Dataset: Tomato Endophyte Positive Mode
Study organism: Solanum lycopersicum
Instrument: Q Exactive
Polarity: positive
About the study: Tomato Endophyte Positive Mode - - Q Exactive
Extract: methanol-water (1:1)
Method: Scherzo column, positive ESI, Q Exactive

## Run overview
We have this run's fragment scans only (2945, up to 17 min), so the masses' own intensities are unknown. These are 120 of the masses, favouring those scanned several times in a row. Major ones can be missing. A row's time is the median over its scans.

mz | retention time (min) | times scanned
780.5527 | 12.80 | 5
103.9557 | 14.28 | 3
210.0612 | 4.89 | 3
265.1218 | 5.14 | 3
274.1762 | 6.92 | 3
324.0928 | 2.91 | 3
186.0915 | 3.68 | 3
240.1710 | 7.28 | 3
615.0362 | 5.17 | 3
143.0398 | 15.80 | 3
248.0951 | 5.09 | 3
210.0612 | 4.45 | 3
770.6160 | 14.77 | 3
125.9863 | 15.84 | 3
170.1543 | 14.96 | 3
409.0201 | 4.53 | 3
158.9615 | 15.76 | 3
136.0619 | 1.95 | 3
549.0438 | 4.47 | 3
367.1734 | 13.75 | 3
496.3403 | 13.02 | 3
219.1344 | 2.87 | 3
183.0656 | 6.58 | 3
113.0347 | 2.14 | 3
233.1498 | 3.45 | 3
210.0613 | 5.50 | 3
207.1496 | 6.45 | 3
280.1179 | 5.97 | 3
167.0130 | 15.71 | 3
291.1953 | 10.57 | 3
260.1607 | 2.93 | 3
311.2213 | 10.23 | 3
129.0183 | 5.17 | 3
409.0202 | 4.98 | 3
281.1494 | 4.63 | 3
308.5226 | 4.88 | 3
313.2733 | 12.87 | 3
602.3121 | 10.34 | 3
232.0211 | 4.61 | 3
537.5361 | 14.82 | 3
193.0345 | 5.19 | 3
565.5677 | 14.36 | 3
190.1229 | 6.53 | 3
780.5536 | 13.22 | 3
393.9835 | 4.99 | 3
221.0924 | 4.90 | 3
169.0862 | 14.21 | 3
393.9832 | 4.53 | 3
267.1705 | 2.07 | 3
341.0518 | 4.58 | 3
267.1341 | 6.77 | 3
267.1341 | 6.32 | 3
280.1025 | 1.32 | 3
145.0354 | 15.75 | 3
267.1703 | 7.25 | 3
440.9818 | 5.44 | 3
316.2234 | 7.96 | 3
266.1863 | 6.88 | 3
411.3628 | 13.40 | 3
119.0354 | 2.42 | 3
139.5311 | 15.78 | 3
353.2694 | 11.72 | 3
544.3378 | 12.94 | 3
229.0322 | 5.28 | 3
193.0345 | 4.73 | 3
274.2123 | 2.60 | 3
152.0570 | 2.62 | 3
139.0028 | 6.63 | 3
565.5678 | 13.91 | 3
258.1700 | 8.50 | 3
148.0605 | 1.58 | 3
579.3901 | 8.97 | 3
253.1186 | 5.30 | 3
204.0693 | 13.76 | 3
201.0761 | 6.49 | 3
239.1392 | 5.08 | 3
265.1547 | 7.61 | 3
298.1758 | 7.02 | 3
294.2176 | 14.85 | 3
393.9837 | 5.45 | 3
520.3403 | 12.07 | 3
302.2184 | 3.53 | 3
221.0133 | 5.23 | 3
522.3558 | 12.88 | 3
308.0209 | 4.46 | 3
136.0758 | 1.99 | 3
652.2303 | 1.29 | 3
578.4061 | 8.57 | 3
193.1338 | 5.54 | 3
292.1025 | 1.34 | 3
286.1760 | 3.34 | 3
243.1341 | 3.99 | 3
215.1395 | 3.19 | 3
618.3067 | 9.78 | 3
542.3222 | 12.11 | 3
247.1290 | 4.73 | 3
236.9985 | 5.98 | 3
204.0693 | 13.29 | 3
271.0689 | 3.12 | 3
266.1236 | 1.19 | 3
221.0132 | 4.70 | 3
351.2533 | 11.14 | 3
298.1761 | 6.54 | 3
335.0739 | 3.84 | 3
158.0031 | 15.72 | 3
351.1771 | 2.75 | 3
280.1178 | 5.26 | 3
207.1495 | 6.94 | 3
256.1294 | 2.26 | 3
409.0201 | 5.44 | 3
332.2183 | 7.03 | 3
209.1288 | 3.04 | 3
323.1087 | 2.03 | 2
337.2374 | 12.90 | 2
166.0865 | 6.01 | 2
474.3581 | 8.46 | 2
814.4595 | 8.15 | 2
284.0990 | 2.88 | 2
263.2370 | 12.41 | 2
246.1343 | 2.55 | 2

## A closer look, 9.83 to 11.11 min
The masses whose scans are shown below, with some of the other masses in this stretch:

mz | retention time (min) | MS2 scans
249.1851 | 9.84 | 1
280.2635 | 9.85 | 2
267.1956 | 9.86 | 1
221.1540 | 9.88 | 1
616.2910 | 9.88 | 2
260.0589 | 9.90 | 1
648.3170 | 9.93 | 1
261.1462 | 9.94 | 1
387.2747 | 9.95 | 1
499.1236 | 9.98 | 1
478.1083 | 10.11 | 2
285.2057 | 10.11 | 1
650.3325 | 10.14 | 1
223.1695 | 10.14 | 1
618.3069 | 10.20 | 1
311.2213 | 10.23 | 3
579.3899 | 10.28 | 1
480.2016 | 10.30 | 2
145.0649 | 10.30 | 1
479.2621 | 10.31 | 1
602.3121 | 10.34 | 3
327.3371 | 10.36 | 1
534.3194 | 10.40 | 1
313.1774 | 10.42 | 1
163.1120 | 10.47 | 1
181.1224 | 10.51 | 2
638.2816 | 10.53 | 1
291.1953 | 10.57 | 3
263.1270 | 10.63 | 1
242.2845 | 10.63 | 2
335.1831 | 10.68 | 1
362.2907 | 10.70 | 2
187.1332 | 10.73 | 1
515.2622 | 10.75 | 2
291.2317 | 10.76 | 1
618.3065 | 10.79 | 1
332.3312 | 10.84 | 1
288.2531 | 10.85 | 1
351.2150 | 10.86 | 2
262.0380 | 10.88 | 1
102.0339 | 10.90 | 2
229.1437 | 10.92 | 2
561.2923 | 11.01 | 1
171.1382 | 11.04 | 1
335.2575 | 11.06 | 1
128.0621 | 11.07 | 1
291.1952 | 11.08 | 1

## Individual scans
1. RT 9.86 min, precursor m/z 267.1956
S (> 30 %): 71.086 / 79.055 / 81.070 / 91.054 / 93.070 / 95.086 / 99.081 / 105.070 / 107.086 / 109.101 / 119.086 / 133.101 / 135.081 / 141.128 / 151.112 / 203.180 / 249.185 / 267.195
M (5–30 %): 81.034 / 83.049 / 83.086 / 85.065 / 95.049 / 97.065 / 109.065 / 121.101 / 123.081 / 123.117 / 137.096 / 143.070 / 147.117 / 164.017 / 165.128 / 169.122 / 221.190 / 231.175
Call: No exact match. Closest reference: FA 18:2;O3 ([M+H-2H2O]+ 293.2111), shifted by -26.0157 (-C2H2). Ion formula C16H27O3+. The link is tentative.
Assigned peaks:
- 267.195 C16H27O3+ precursor
- 249.185 C16H25O2+ loss of H2O
- 231.175 C16H23O+ loss of 2 H2O
- 221.190 C15H25O+ loss of CH2O2
- 203.180 C15H23+ loss of CH2O2 + H2O
- 151.112 C10H15O+ loss of C6H12O2
- 147.117 C11H15+ loss of C5H12O3
- 137.096 C9H13O+ loss of C7H14O2
- 135.081 C9H11O+ loss of C7H16O2
- 133.101 C10H13+ loss of C6H14O3
- 123.117 C9H15+ loss of C7H12O3
- 123.081 C8H11O+ loss of C8H16O2
- 121.101 C9H13+ loss of C7H14O3
- 119.086 C9H11+ loss of C7H16O3
- 109.101 C8H13+ loss of C8H14O3
- 109.065 C7H9O+ loss of C9H18O2
- 107.086 C8H11+ loss of C8H16O3
- 105.070 C8H9+ loss of C8H18O3
- 99.081 C6H11O+ loss of C10H16O2
- 97.065 C6H9O+ loss of C10H18O2
- 95.086 C7H11+ loss of C9H16O3
- 95.049 C6H7O+ loss of C10H20O2
- 93.070 C7H9+ loss of C9H18O3
- 91.054 C7H7+ loss of C9H20O3
- 83.086 C6H11+ loss of C10H16O3
- 83.049 C5H7O+ loss of C11H20O2
- 81.070 C6H9+ loss of C10H18O3
- 81.034 C5H5O+ loss of C11H22O2
- 79.055 C6H7+ loss of C10H20O3
- 71.086 C5H11+ loss of C11H16O3

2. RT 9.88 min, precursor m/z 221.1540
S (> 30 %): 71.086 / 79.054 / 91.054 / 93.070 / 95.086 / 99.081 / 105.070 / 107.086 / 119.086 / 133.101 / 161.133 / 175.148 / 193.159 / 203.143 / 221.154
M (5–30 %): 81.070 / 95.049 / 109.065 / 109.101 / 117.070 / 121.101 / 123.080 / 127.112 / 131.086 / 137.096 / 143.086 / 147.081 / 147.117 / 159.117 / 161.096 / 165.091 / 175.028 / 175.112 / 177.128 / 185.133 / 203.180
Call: Composition C14H21O2+; not identified further.
Assigned peaks:
- 221.154 C14H21O2+ precursor
- 203.143 C14H19O+ loss of H2O
- 193.159 C13H21O+ loss of CO
- 185.133 C14H17+ loss of 2 H2O
- 177.128 C12H17O+ loss of C2H4O
- 175.148 C13H19+ loss of CH2O2
- 175.112 C12H15O+ loss of C2H6O
- 165.091 C10H13O2+ loss of C4H8
- 161.133 C12H17+ loss of C2H4O2
- 161.096 C11H13O+ loss of C3H8O
- 159.117 C12H15+ loss of C2H6O2
- 147.117 C11H15+ loss of C3H6O2
- 147.081 C10H11O+ loss of C4H10O
- 143.086 C11H11+
- 137.096 C9H13O+ loss of C5H8O
- 133.101 C10H13+ loss of C4H8O2
- 131.086 C10H11+ loss of C4H10O2
- 127.112 C8H15O+ loss of C6H6O
- 123.080 C8H11O+ loss of C6H10O
- 121.101 C9H13+ loss of C5H8O2
- 119.086 C9H11+ loss of C5H10O2
- 117.070 C9H9+ loss of C5H12O2
- 109.101 C8H13+ loss of C6H8O2
- 109.065 C7H9O+ loss of C7H12O
- 107.086 C8H11+ loss of C6H10O2
- 105.070 C8H9+ loss of C6H12O2
- 99.081 C6H11O+ loss of C8H10O
- 95.086 C7H11+ loss of C7H10O2
- 95.049 C6H7O+ loss of C8H14O
- 93.070 C7H9+ loss of C7H12O2
- 91.054 C7H7+ loss of C7H14O2
- 81.070 C6H9+ loss of C8H12O2
- 79.054 C6H7+ loss of C8H14O2
- 71.086 C5H11+ loss of C9H10O2

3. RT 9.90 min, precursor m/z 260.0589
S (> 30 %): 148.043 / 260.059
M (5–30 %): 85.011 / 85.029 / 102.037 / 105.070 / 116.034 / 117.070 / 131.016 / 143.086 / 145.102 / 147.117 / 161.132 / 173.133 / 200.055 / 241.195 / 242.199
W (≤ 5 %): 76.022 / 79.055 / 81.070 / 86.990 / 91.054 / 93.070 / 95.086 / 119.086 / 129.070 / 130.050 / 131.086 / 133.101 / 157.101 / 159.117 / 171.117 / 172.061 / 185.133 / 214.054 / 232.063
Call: Tentative composition C10H14NO5S+.
Assigned peaks:
- 260.059 C10H14NO5S+ precursor
- 214.054 C9H12NO3S+ loss of CH2O2
- 200.055 C8H10NO5+ loss of C2H4S
- 172.061 C7H10NO4+ loss of C3H4OS
- 148.043 C5H10NO2S+ loss of C5H4O3
- 131.086 C10H11+ loss of H3NO5S
- 131.016 C5H7O2S+ loss of C5H7NO3
- 130.050 C5H8NO3+ loss of C5H6O2S
- 119.086 C9H11+ loss of CH3NO5S
- 117.070 C9H9+ loss of CH5NO5S
- 116.034 C4H6NO3+ loss of C6H8O2S
- 105.070 C8H9+ loss of C2H5NO5S
- 102.037 C4H8NS+ loss of C6H6O5
- 91.054 C7H7+ loss of C3H7NO5S
- 85.029 C4H5O2+ loss of C6H9NO3S
- 85.011 C4H5S+ loss of C6H9NO5
Structure candidates for C10H13NO5S [M+H]+, most likely first:
- CC1SCC(C(=O)O)N1C(=O)C1CCC(=O)O1 (in silico) 0.12
- other 0.88

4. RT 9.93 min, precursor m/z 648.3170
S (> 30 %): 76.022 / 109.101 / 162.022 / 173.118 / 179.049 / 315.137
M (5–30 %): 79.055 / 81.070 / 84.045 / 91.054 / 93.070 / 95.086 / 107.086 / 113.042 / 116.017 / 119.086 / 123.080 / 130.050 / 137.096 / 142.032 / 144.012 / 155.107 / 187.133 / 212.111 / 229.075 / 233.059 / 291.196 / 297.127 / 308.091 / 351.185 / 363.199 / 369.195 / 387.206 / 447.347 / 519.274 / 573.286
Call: Neutral losses: C2H5NO2 to 573.286. Small ions: 173.118 C9H17O3+, 155.107 C9H15O2+, 137.096 C9H13O+, 130.050 C5H8NO3+, 123.080 C8H11O+, 119.086 C9H11+, 109.101 C8H13+, 107.086 C8H11+, 95.086 C7H11+, 93.070 C7H9+, 91.054 C7H7+, 84.045 C4H6NO+, 81.070 C6H9+, 79.055 C6H7+.

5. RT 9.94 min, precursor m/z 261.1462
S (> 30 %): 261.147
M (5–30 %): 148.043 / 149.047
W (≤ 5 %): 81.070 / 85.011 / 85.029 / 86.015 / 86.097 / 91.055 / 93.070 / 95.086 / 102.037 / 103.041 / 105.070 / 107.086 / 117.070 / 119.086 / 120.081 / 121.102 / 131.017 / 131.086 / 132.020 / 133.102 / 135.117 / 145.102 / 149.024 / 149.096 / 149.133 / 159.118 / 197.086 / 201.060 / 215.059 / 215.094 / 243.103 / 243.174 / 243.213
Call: Tentative composition C14H22NaO3+. Another ion of the same compound would help confirm this.

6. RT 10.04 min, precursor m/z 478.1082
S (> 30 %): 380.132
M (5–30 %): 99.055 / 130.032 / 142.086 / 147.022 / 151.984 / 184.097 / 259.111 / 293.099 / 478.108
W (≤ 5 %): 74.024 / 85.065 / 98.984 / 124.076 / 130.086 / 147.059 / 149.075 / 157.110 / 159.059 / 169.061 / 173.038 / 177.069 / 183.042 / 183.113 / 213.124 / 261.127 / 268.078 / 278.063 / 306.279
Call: Neutral losses: H3PO4 to 380.132. Small ions: 142.086 C7H12NO2+, 99.055 C4H7N2O+.

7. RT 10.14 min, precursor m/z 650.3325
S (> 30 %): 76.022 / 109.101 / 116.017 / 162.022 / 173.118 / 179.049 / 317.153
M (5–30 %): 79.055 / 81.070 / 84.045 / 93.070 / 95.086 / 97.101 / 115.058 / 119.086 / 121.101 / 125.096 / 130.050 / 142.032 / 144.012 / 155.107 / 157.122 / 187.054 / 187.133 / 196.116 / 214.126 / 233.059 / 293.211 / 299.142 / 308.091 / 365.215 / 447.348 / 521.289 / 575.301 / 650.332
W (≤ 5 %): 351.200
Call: Neutral losses: C2H5NO2 to 575.301. Small ions: 173.118 C9H17O3+, 157.122 C9H17O2+, 155.107 C9H15O2+, 130.050 C5H8NO3+, 125.096 C8H13O+, 121.101 C9H13+, 119.086 C9H11+, 109.101 C8H13+, 97.101 C7H13+, 95.086 C7H11+, 93.070 C7H9+, 84.045 C4H6NO+, 81.070 C6H9+, 79.055 C6H7+.

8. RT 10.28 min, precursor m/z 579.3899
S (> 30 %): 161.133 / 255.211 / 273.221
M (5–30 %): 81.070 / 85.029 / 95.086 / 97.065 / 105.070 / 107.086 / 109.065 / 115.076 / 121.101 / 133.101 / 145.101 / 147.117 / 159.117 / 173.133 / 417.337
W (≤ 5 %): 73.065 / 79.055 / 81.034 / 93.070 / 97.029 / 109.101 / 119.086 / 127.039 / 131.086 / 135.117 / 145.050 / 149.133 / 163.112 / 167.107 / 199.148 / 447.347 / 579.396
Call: [M+H]+ of C33H54O8; probably Timosaponin a1, CC1CCC2(OC1)OC1CC3C4CCC5CC(OC6OC(CO)C(O)C(O)C6O)CCC5(C)C4CCC3(C)C1C2C or a near isomer.
Assigned peaks:
- 579.396 C33H55O8+ precursor
- 417.337 C27H45O3+ loss of C6H10O5
- 273.221 C19H29O+
- 255.211 C19H27+
- 173.133 C13H17+
- 167.107 C10H15O2+
- 161.133 C12H17+
- 159.117 C12H15+
- 147.117 C11H15+
- 145.101 C11H13+
- 135.117 C10H15+
- 133.101 C10H13+
- 121.101 C9H13+
- 119.086 C9H11+
- 115.076 C6H11O2+
- 109.065 C7H9O+
- 107.086 C8H11+
- 105.070 C8H9+
- 97.065 C6H9O+
- 97.029 C5H5O2+
- 95.086 C7H11+
- 85.029 C4H5O2+
- 81.070 C6H9+
Structure candidates, most likely first:
- Timosaponin a1, CC1CCC2(OC1)OC1CC3C4CCC5CC(OC6OC(CO)C(O)C(O)C6O)CCC5(C)C4CCC3(C)C1C2C as [M+H]+ 0.06
- Asparagoside B, CC(CCC1(O)OC2CC3C4CCC5CC(O)CCC5(C)C4CCC3(C)C2C1C)COC1OC(CO)C(O)C(O)C1O as [M+H-H2O]+ 0.04
- CC1CCC2(OC1)OC1CC3C4CCC5CC(OC(O)C(O)=C(O)C(O)CCO)CCC5(C)C4CCC3(C)C1C2C as [M+H]+ 0.04
- other 0.86

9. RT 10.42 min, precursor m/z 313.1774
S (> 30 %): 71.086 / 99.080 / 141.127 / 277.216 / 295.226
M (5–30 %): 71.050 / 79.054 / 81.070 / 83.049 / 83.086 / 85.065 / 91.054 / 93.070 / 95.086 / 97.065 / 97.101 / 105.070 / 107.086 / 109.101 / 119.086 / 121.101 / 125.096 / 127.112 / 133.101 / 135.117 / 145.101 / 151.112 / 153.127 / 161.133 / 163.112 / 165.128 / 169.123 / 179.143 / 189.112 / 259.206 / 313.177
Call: Composition C18H26NaO3+; not identified further. Another ion of the same compound would help confirm this.
Assigned peaks:
- 313.177 C18H26NaO3+ precursor
- 179.143 C12H19O+ loss of C6H7NaO2
- 169.123 C10H17O2+ loss of C8H9NaO
- 165.128 C11H17O+ loss of C7H9NaO2
- 163.112 C11H15O+ loss of C7H11NaO2
- 161.133 C12H17+ loss of C6H9NaO3
- 153.127 C10H17O+ loss of C8H9NaO2
- 151.112 C10H15O+ loss of C8H11NaO2
- 145.101 C11H13+ loss of C7H13NaO3
- 141.127 C9H17O+ loss of C9H9NaO2
- 135.117 C10H15+ loss of C8H11NaO3
- 133.101 C10H13+ loss of C8H13NaO3
- 127.112 C8H15O+ loss of C10H11NaO2
- 125.096 C8H13O+ loss of C10H13NaO2
- 121.101 C9H13+ loss of C9H13NaO3
- 119.086 C9H11+ loss of C9H15NaO3
- 109.101 C8H13+
- 107.086 C8H11+
- 105.070 C8H9+
- 99.080 C6H11O+
- 97.101 C7H13+
- 97.065 C6H9O+
- 95.086 C7H11+
- 93.070 C7H9+
- 91.054 C7H7+
- 85.065 C5H9O+
- 83.086 C6H11+
- 83.049 C5H7O+
- 81.070 C6H9+
- 79.054 C6H7+
- 71.086 C5H11+
- 71.050 C4H7O+

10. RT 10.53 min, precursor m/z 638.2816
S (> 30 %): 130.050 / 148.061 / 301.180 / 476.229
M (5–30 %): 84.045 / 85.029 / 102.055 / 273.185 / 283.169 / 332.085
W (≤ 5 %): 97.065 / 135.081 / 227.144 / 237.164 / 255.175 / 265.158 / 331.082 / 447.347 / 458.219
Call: C31H44NO13+; most likely C31H43NO13 as [M+H]+. No structure assigned.
Assigned peaks:
- 476.229 C25H34NO8+ loss of C6H10O5
- 301.180 C19H25O3+
- 283.169 C19H23O2+
- 273.185 C18H25O2+
- 265.158 C19H21O+
- 255.175 C18H23O+
- 148.061 C5H10NO4+
- 130.050 C5H8NO3+
- 102.055 C4H8NO2+
- 85.029 C4H5O2+
- 84.045 C4H6NO+

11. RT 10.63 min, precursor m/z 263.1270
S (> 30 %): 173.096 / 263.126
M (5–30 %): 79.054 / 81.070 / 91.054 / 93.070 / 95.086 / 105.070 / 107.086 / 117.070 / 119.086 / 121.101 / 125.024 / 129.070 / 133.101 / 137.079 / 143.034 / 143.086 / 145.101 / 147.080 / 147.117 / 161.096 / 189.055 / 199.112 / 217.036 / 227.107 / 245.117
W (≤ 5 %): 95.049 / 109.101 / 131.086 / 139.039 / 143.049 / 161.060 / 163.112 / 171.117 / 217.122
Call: Tentative composition C13H20NaO4+. Another ion of the same compound would help confirm this.
Assigned peaks:
- 263.126 C13H20NaO4+ precursor
- 173.096 C12H13O+
- 171.117 C13H15+
- 163.112 C11H15O+ loss of C2H5NaO3
- 161.096 C11H13O+
- 161.060 C10H9O2+
- 147.117 C11H15+ loss of C2H5NaO4
- 147.080 C10H11O+
- 145.101 C11H13+
- 143.086 C11H11+
- 143.049 C10H7O+
- 143.034 C6H7O4+ loss of C7H13Na
- 139.039 C7H7O3+ loss of C6H13NaO
- 133.101 C10H13+ loss of C3H7NaO4
- 131.086 C10H11+
- 129.070 C10H9+
- 125.024 C6H5O3+ loss of C7H15NaO
- 121.101 C9H13+ loss of C4H7NaO4
- 119.086 C9H11+ loss of C4H9NaO4
- 117.070 C9H9+
- 109.101 C8H13+ loss of C5H7NaO4
- 107.086 C8H11+ loss of C5H9NaO4
- 105.070 C8H9+ loss of C5H11NaO4
- 95.086 C7H11+ loss of C6H9NaO4
- 95.049 C6H7O+ loss of C7H13NaO3
- 93.070 C7H9+ loss of C6H11NaO4
- 91.054 C7H7+ loss of C6H13NaO4
- 81.070 C6H9+ loss of C7H11NaO4
- 79.054 C6H7+ loss of C7H13NaO4

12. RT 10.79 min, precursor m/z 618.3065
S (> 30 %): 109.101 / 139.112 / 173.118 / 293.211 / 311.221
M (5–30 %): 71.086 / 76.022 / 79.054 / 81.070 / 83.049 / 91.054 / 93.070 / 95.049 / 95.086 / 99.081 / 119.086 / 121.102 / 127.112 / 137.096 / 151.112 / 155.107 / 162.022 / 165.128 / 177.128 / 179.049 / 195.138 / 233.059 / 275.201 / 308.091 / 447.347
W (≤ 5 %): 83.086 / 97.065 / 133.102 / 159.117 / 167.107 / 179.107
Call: Tentative composition C28H48N3O10S+. Class: Carboxylic acids and derivatives.
Assigned peaks:
- 311.221 C18H31O4+
- 293.211 C18H29O3+
- 275.201 C18H27O2+
- 233.059 C8H13N2O4S+
- 195.138 C12H19O2+
- 179.107 C11H15O2+
- 177.128 C12H17O+
- 173.118 C9H17O3+
- 165.128 C11H17O+
- 162.022 C5H8NO3S+
- 159.117 C12H15+
- 155.107 C9H15O2+
- 151.112 C10H15O+
- 139.112 C9H15O+
- 137.096 C9H13O+
- 133.102 C10H13+
- 127.112 C8H15O+
- 121.102 C9H13+
- 119.086 C9H11+
- 109.101 C8H13+
- 99.081 C6H11O+
- 97.065 C6H9O+
- 95.086 C7H11+
- 95.049 C6H7O+
- 93.070 C7H9+
- 91.054 C7H7+
- 83.049 C5H7O+
- 81.070 C6H9+
- 79.054 C6H7+
- 76.022 C2H6NS+
- 71.086 C5H11+

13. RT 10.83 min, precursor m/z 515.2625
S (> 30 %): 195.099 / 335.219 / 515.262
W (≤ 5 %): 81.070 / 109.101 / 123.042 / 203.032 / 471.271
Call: C27H40NaO8+; most likely C27H40O8 as [M+Na]+. No structure assigned.
Assigned peaks:
- 515.262 C27H40NaO8+ precursor
- 471.271 C26H40NaO6+ loss of CO2
- 335.219 C18H32NaO4+ loss of C9H8O4
- 195.099 C9H16NaO3+
- 123.042 C5H8NaO2+

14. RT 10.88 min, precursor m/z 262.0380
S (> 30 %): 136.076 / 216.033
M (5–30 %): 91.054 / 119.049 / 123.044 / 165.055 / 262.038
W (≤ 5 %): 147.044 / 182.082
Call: [M+H]+ of C9H11NO6S, probably tyrosine O-sulfate, NC(Cc1ccc(OS(=O)(=O)O)cc1)C(=O)O. Class: Carboxylic acids and derivatives.
Assigned peaks:
- 262.038 C9H12NO6S+ precursor
- 216.033 C8H10NO4S+ loss of CH2O2
- 165.055 C9H9O3+ loss of H3NO3S
- 136.076 C8H10NO+ tyrosine immonium
- 123.044 C7H7O2+ loss of C2H5NO4S
- 119.049 C8H7O+ loss of CH5NO5S
- 91.054 C7H7+ benzyl/tropylium
Structure candidates for C9H11NO6S [M+H]+, most likely first:
- tyrosine O-sulfate, NC(Cc1ccc(OS(=O)(=O)O)cc1)C(=O)O 0.77
- other 0.23

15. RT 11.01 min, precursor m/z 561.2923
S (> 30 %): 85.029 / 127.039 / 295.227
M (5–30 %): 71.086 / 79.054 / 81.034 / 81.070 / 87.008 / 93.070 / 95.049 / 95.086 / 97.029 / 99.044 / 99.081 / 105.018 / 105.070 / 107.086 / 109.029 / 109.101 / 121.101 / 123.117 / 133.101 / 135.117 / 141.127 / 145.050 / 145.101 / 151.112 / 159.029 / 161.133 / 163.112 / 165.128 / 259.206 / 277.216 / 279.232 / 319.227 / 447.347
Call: Ranked ion formulas (unconfirmed): C27H45O12+, score 0.58. If C27H45O12+: fragment formulas: 319.227 C20H31O3+, 295.227 C18H31O3+, 279.232 C18H31O2+, 277.216 C18H29O2+, 259.206 C18H27O+, 165.128 C11H17O+, 163.112 C11H15O+, 161.133 C12H17+, 159.029 C6H7O5+, 151.112 C10H15O+, 145.101 C11H13+, 145.050 C6H9O4+, 141.127 C9H17O+, 135.117 C10H15+, 133.101 C10H13+, 127.039 C6H7O3+, 123.117 C9H15+, 121.101 C9H13+, 109.101 C8H13+, 109.029 C6H5O2+, 107.086 C8H11+, 105.070 C8H9+, 105.018 C3H5O4+, 99.081 C6H11O+, 99.044 C5H7O2+, 97.029 C5H5O2+, 95.086 C7H11+, 95.049 C6H7O+, 93.070 C7H9+, 87.008 C3H3O3+, 85.029 C4H5O2+, 81.070 C6H9+, 81.034 C5H5O+, 79.054 C6H7+, 71.086 C5H11+.

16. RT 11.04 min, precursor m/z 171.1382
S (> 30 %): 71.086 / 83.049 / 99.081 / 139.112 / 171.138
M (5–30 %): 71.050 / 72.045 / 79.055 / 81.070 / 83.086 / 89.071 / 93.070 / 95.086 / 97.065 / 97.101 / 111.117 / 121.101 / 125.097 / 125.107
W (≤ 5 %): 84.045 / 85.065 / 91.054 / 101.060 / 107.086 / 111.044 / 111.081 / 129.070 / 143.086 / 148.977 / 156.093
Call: C10H19O2+; most likely C10H18O2 as [M+H]+. No structure assigned.
Assigned peaks:
- 171.138 C10H19O2+ precursor
- 139.112 C9H15O+ loss of CH4O
- 125.097 C8H13O+ loss of C2H6O
- 121.101 C9H13+
- 111.117 C8H15+ loss of C2H4O2
- 107.086 C8H11+
- 101.060 C5H9O2+ loss of C5H10
- 99.081 C6H11O+ loss of C4H8O
- 97.101 C7H13+ loss of C3H6O2
- 97.065 C6H9O+ loss of C4H10O
- 95.086 C7H11+ loss of C3H8O2
- 93.070 C7H9+
- 83.086 C6H11+ loss of C4H8O2
- 83.049 C5H7O+ loss of C5H12O
- 81.070 C6H9+ loss of C4H10O2
- 79.055 C6H7+
- 71.086 C5H11+ loss of C5H8O2
- 71.050 C4H7O+ loss of C6H12O

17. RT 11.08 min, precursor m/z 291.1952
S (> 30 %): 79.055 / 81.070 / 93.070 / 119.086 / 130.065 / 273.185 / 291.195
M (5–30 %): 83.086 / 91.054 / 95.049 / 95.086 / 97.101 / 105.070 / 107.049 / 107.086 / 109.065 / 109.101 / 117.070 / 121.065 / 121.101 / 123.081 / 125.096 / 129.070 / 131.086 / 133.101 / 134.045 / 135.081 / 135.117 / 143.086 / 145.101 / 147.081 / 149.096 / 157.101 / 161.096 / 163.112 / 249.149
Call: Composition C18H27O3+; not identified further.
Assigned peaks:
- 291.195 C18H27O3+ precursor
- 273.185 C18H25O2+ loss of H2O
- 249.149 C15H21O3+ loss of C3H6
- 163.112 C11H15O+ loss of C7H12O2
- 161.096 C11H13O+ loss of C7H14O2
- 157.101 C12H13+ loss of C6H14O3
- 149.096 C10H13O+ loss of C8H14O2
- 147.081 C10H11O+ loss of C8H16O2
- 145.101 C11H13+ loss of C7H14O3
- 143.086 C11H11+ loss of C7H16O3
- 135.117 C10H15+ loss of C8H12O3
- 135.081 C9H11O+ loss of C9H16O2
- 133.101 C10H13+ loss of C8H14O3
- 131.086 C10H11+ loss of C8H16O3
- 129.070 C10H9+ loss of C8H18O3
- 125.096 C8H13O+ loss of C10H14O2
- 123.081 C8H11O+ loss of C10H16O2
- 121.101 C9H13+ loss of C9H14O3
- 121.065 C8H9O+ loss of C10H18O2
- 119.086 C9H11+ loss of C9H16O3
- 117.070 C9H9+ loss of C9H18O3
- 109.101 C8H13+ loss of C10H14O3
- 109.065 C7H9O+ loss of C11H18O2
- 107.086 C8H11+ loss of C10H16O3
- 107.049 C7H7O+ loss of C11H20O2
- 105.070 C8H9+ loss of C10H18O3
- 97.101 C7H13+ loss of C11H14O3
- 95.086 C7H11+ loss of C11H16O3
- 95.049 C6H7O+ loss of C12H20O2
- 93.070 C7H9+ loss of C11H18O3
- 91.054 C7H7+
- 83.086 C6H11+
- 81.070 C6H9+
- 79.055 C6H7+

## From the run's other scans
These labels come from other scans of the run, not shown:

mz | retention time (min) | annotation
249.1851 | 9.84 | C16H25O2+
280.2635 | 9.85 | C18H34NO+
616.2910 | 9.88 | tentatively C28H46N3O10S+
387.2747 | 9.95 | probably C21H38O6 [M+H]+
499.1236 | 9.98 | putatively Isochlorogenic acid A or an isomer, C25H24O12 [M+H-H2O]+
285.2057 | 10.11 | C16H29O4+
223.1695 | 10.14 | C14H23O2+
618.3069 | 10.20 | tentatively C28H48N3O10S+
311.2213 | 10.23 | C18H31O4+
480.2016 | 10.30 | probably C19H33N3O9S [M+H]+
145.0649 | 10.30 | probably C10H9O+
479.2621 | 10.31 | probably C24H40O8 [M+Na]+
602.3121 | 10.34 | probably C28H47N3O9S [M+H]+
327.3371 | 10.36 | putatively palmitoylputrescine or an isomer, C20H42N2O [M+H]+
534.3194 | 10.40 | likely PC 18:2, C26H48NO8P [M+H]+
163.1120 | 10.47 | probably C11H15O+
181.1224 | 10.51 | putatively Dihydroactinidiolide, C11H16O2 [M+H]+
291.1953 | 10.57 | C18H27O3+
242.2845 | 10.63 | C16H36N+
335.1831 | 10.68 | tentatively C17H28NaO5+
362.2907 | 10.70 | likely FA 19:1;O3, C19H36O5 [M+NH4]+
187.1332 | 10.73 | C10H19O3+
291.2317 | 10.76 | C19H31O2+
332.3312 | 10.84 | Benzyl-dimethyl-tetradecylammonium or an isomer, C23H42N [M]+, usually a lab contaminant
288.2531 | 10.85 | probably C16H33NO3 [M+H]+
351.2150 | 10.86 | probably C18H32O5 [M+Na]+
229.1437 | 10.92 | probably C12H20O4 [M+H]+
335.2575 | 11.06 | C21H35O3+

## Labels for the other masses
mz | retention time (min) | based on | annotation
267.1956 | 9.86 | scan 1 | C16H27O3+
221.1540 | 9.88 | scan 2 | C14H21O2+
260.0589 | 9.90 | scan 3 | tentatively C10H14NO5S+
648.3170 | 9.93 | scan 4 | unknown
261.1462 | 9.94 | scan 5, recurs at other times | tentatively C14H22NaO3+ (perhaps background, or a peak's tail)
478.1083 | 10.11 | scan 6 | unknown
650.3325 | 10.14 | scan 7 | unknown
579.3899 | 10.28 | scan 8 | likely Timosaponin a1 or an isomer, C33H54O8 [M+H]+
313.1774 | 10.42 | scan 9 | probably C18H26NaO3+
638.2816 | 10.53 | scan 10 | probably C31H43NO13 [M+H]+
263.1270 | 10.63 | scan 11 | tentatively C13H20NaO4+
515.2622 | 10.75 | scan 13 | probably C27H40O8 [M+Na]+
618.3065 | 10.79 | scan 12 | tentatively C28H48N3O10S+
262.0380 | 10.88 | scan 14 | likely tyrosine O-sulfate, C9H11NO6S [M+H]+
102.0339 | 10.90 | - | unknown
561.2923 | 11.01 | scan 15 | unknown
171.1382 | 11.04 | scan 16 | probably C10H18O2 [M+H]+
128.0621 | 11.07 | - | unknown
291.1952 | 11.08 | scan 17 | C18H27O3+